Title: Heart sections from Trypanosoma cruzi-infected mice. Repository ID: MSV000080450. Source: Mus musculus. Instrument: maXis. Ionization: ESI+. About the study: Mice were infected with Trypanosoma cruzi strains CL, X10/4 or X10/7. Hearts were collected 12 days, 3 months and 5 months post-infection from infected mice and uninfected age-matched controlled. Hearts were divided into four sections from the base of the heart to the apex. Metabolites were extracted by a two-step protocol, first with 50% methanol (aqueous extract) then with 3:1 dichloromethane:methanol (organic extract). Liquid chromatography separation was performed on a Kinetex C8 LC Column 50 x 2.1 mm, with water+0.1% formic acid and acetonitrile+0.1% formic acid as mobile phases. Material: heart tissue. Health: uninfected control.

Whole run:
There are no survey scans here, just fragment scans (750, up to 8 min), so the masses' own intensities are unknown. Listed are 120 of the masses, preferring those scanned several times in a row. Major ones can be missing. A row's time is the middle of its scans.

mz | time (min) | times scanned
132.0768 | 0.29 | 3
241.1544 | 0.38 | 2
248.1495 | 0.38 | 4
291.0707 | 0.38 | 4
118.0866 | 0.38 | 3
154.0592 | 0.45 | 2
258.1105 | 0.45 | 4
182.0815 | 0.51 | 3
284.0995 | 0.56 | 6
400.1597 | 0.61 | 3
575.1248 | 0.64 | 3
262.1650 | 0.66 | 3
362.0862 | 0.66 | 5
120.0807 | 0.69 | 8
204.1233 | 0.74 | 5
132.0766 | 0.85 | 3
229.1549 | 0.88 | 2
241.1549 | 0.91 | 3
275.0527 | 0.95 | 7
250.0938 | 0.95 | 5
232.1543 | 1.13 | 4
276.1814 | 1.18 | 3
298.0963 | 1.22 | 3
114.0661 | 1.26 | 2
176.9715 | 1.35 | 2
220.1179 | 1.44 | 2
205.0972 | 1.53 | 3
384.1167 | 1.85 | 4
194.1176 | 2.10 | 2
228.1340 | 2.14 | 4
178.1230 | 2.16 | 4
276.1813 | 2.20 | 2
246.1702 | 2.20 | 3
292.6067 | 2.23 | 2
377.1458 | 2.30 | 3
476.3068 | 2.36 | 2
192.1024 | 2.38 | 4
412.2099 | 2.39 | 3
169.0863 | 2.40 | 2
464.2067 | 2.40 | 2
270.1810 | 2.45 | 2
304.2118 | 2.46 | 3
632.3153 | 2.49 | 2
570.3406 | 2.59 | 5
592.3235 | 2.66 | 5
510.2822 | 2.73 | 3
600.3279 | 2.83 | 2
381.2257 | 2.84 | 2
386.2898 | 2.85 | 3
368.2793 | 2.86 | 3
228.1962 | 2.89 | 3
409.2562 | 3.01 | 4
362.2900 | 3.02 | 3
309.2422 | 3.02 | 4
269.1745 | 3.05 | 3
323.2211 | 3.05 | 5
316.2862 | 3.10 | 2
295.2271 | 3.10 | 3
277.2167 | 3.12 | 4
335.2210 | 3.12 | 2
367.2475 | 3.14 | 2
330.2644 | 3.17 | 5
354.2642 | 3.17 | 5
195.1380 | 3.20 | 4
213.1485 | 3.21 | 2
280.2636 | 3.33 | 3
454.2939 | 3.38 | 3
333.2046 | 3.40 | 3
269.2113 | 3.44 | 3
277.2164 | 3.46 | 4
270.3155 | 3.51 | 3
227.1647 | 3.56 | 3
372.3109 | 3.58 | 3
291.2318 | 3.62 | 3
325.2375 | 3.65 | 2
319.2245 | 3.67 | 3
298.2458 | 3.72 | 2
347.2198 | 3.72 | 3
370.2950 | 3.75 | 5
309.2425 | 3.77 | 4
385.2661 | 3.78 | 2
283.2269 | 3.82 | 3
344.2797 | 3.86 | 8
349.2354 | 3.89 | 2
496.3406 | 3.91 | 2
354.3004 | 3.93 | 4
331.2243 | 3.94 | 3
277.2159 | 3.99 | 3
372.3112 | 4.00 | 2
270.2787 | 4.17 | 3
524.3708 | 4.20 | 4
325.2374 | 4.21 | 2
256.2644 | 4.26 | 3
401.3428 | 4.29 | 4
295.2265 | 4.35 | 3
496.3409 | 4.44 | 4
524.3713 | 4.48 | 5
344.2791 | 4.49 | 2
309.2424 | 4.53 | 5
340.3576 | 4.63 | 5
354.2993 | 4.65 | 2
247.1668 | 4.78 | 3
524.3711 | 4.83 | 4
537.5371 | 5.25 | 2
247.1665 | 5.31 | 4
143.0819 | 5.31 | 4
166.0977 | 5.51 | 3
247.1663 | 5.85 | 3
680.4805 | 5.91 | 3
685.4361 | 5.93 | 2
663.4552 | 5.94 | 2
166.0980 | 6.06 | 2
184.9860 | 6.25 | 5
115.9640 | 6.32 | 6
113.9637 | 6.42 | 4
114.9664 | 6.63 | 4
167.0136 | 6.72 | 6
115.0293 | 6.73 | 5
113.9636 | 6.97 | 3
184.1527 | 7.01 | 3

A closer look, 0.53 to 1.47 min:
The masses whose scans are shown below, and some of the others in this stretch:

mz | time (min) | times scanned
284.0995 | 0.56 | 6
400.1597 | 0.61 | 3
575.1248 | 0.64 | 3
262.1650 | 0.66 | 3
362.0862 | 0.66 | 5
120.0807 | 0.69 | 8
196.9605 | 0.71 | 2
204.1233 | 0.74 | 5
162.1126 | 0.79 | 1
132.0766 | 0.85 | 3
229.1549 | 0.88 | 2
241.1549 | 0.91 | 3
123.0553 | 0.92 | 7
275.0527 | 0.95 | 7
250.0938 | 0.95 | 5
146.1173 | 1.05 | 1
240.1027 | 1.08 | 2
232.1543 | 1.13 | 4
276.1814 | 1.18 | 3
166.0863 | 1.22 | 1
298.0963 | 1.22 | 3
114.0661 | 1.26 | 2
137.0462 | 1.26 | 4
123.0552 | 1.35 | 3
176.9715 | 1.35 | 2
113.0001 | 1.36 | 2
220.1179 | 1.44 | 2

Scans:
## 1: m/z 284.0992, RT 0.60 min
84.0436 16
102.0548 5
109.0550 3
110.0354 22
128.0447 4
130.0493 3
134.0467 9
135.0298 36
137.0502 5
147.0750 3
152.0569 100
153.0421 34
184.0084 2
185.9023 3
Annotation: Fragments: 152.0569 C5H6N5O+, 110.0354 C4H4N3O+, 84.0436 C4H6NO+. C10H14N5O5+; most likely C10H13N5O5 as [M+H]+. No structure assigned. Estimated probability 0.95. Likely class: Purine nucleosides.
Ranked candidates for C10H13N5O5 [M+H]+: Guanosine, Nc1nc2c(ncn2C2OC(CO)C(O)C2O)c(=O)[nH]1 0.41; something else 0.59

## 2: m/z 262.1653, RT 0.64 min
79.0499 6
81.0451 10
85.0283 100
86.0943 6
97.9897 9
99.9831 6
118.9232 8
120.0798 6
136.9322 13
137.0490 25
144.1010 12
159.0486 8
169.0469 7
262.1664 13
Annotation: Fragment formulas: 144.1010 C7H14NO2+, 85.0283 C4H5O2+. [M+H]+ of CAR 5:0;O, C12H23NO5 (rule-based lipid annotation).

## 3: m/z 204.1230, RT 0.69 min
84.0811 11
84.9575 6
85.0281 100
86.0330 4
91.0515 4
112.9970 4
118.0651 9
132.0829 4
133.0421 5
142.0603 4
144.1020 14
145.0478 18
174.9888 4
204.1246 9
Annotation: Fragments: 145.0478 C6H9O4+, 144.1020 C7H14NO2+, 118.0651 C8H8N+, 85.0281 C4H5O2+, 84.0811 C5H10N+. The ion is C9H18NO4+. Estimated probability 1.00.

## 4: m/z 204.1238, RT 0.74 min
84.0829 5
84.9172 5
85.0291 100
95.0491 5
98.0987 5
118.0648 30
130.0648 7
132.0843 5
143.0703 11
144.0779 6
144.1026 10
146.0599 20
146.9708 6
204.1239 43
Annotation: Peaks explained: 143.0703 C7H11O3+, 118.0648 C8H8N+, 85.0291 C4H5O2+. The ion is C9H18NO4+. Estimated probability 1.00.

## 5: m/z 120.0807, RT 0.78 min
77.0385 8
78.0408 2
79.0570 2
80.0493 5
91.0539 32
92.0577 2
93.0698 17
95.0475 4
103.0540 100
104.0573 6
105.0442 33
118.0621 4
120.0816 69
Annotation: The ion is C8H10N+. Estimated probability 1.00.

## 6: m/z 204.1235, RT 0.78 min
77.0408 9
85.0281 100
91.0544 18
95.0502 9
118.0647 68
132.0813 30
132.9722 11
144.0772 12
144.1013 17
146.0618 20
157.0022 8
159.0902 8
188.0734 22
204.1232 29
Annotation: Assigned ions: 132.0813 C9H10N+, 118.0647 C8H8N+, 91.0544 C7H7+, 85.0281 C4H5O2+. The ion is C9H18NO4+. Estimated probability 1.00.

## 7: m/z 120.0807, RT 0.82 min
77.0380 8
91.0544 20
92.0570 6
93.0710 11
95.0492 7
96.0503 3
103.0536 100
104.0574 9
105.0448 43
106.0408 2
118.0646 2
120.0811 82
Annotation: Fragment formulas: 103.0536 C8H7+, 93.0710 C7H9+, 91.0544 C7H7+, 77.0380 C6H5+. The ion is C8H10N+. Estimated probability 1.00.

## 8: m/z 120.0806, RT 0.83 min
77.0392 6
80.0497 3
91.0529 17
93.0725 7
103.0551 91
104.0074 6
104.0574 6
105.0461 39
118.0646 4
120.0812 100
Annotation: Peaks explained: 103.0551 C8H7+, 91.0529 C7H7+, 77.0392 C6H5+. The ion is C8H10N+. Estimated probability 1.00.

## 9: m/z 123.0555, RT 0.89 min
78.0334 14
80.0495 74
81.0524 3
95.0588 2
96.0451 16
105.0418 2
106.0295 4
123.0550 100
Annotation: Fragments: 106.0295 C6H4NO+, 96.0451 C5H6NO+, 80.0495 C5H6N+, 78.0334 C5H4N+. The ion is C6H7N2O+. Estimated probability 1.00. Likely class: Pyridines and derivatives.

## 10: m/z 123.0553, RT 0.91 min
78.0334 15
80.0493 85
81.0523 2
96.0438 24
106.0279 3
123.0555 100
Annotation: Fragments: 96.0438 C5H6NO+, 80.0493 C5H6N+, 78.0334 C5H4N+. The ion is C6H7N2O+. Estimated probability 1.00. Likely class: Pyridines and derivatives.

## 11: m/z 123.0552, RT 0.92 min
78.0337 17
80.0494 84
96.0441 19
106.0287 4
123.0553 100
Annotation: Assigned ions: 96.0441 C5H6NO+, 80.0494 C5H6N+, 78.0337 C5H4N+. The ion is C6H7N2O+. Estimated probability 1.00.

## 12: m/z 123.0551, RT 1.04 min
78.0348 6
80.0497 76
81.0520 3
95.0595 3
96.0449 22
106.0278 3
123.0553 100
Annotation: Assigned product ions: 96.0449 C5H6NO+, 80.0497 C5H6N+, 78.0348 C5H4N+. The ion is C6H7N2O+. Estimated probability 1.00. Likely class: Pyridines and derivatives.

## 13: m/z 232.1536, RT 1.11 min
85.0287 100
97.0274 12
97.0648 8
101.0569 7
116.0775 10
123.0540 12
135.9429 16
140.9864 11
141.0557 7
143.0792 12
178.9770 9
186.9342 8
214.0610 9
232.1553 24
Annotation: Fragments: 97.0274 C5H5O2+, 85.0287 C4H5O2+. Ion formula probably C11H22NO4+. Estimated probability 0.86.

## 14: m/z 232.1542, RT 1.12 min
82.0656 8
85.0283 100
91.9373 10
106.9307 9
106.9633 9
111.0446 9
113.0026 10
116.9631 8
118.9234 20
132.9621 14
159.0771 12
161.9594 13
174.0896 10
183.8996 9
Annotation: Peaks explained: 111.0446 C6H7O2+, 85.0283 C4H5O2+, 82.0656 C5H8N+. Ion formula probably C11H22NO4+. Estimated probability 0.68.

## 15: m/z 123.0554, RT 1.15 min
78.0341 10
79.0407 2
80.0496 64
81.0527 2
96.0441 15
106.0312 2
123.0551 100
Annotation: Assigned ions: 96.0441 C5H6NO+, 80.0496 C5H6N+, 78.0341 C5H4N+. Best structure, with high confidence: Nicotinamide, NC(=O)c1cccnc1 (C6H6N2O, [M+H]+). Estimated probability 0.91. Likely class: Pyridines and derivatives.
Ranked candidates for C6H6N2O [M+H]+: Nicotinamide, NC(=O)c1cccnc1 0.91; something else 0.09

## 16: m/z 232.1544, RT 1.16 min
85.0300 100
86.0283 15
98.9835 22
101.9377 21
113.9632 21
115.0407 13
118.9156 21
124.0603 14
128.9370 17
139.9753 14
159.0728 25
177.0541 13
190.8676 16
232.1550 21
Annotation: Ion formula probably C11H22NO4+. Much of the strong signal is not assigned to this ion.

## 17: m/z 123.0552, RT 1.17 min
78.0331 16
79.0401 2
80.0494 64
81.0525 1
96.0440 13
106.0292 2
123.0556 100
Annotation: Fragment formulas: 96.0440 C5H6NO+, 80.0494 C5H6N+, 78.0331 C5H4N+. Best structure, with high confidence: Nicotinamide, NC(=O)c1cccnc1 (C6H6N2O, [M+H]+). Estimated probability 0.91. Likely class: Pyridines and derivatives.
Ranked candidates for C6H6N2O [M+H]+: Nicotinamide, NC(=O)c1cccnc1 0.91; something else 0.09

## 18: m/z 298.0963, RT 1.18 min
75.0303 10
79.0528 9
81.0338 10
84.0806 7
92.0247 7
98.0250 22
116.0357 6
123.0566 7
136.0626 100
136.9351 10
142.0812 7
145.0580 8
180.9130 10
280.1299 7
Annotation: Fragments: 136.0626 C5H6N5+, 98.0250 C4H4NO2+. [M+H]+ of C11H15N5O3S: 5'-methylthioadenosine, CSCC1OC(n2cnc3c(N)ncnc32)C(O)C1O, or an isomer much like it. Estimated probability 0.92.
Ranked candidates for C11H15N5O3S [M+H]+: 5'-methylthioadenosine, CSCC1OC(n2cnc3c(N)ncnc32)C(O)C1O 0.46; something else 0.54

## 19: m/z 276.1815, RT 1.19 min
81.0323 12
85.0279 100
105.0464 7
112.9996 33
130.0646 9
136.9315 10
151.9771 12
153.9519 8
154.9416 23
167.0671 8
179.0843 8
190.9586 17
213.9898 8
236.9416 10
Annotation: Ion formula probably C13H26NO5+. A better scan would help confirm this. Estimated probability 0.79.

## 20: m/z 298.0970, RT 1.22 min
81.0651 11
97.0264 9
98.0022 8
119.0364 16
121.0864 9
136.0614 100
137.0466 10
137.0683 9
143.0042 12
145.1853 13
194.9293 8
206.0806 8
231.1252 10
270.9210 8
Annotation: Assigned ions: 137.0466 C5H5N4O+, 136.0614 C5H6N5+. [M+H]+ of C11H15N5O3S; probably 5'-methylthioadenosine, CSCC1OC(n2cnc3c(N)ncnc32)C(O)C1O or a near isomer. Estimated probability 0.75. Likely class: 5'-deoxyribonucleosides.
Ranked candidates for C11H15N5O3S [M+H]+: 5'-methylthioadenosine, CSCC1OC(n2cnc3c(N)ncnc32)C(O)C1O 0.35; CSC1C(O)C(CO)OC1n1cnc2c(N)ncnc21 0.10; something else 0.55

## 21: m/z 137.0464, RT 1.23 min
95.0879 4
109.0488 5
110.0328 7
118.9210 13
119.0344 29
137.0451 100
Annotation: C5H5N4O+; most likely C5H4N4O as [M+H]+. No structure assigned.

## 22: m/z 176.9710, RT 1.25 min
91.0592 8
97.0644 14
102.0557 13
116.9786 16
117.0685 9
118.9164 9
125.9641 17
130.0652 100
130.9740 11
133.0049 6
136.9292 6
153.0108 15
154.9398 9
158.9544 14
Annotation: Unknown.

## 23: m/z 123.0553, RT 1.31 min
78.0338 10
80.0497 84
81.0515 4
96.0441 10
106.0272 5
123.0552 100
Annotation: Fragment formulas: 106.0272 C6H4NO+, 96.0441 C5H6NO+, 80.0497 C5H6N+, 78.0338 C5H4N+. Best structure, with high confidence: Nicotinamide, NC(=O)c1cccnc1 (C6H6N2O, [M+H]+). Estimated probability 0.90. Likely class: Pyridines and derivatives.
Ranked candidates for C6H6N2O [M+H]+: Nicotinamide, NC(=O)c1cccnc1 0.90; something else 0.10

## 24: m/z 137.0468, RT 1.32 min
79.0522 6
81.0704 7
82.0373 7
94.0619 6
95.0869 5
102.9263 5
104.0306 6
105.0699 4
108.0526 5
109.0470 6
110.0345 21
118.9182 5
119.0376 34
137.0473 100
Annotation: Not annotated.

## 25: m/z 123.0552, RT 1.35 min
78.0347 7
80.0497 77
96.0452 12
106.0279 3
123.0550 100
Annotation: Mass differences fit HCN to 96.0452, HNCO to 80.0497. Fragment formulas: 96.0452 C5H6NO+, 80.0497 C5H6N+. [M+H]+ of C6H6N2O, probably Nicotinamide, NC(=O)c1cccnc1. Estimated probability 0.90.
Ranked candidates for C6H6N2O [M+H]+: Nicotinamide, NC(=O)c1cccnc1 0.90; something else 0.10

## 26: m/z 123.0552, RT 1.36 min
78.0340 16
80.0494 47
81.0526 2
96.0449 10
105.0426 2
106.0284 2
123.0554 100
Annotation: Assigned ions: 96.0449 C5H6NO+, 80.0494 C5H6N+, 78.0340 C5H4N+. Best structure, with high confidence: Nicotinamide, NC(=O)c1cccnc1 (C6H6N2O, [M+H]+). Estimated probability 0.91. Likely class: Pyridines and derivatives.
Ranked candidates for C6H6N2O [M+H]+: Nicotinamide, NC(=O)c1cccnc1 0.91; something else 0.09

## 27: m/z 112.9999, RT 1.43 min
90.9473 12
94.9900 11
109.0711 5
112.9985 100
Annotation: Mass differences fit H2O to 94.9900. CH6O4P+; most likely CH5O4P as [M+H]+. No structure assigned.

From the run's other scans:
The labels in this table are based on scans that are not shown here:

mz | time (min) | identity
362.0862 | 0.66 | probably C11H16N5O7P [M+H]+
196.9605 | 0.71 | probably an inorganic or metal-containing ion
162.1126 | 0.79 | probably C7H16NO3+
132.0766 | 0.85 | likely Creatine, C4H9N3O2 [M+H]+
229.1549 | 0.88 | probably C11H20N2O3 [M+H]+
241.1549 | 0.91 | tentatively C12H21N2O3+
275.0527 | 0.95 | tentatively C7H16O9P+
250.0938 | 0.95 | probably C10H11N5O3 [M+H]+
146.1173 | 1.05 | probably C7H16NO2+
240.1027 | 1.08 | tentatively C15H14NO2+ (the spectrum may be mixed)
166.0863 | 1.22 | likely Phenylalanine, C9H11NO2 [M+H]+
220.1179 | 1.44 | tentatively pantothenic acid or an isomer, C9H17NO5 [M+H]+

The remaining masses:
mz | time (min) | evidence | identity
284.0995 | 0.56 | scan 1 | probably C10H13N5O5 [M+H]+
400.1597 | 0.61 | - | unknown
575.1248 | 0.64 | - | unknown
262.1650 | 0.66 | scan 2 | CAR 5:0;O, C12H23NO5 [M+H]+
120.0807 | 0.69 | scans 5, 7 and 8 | C8H10N+
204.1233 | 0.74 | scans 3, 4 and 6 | C9H18NO4+
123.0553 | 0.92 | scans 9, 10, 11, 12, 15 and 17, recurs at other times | Nicotinamide, C6H6N2O [M+H]+ (perhaps background, or a peak's tail)
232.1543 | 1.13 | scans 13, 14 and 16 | tentatively C11H22NO4+
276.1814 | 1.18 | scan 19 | tentatively C13H26NO5+
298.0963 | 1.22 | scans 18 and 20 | 5'-methylthioadenosine or an isomer, C11H15N5O3S [M+H]+
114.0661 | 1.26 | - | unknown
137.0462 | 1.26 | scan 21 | probably C5H4N4O [M+H]+
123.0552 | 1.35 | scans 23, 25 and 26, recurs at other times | Nicotinamide, C6H6N2O [M+H]+ (perhaps background, or a peak's tail)
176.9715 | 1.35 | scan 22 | unknown
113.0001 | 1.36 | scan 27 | probably CH5O4P [M+H]+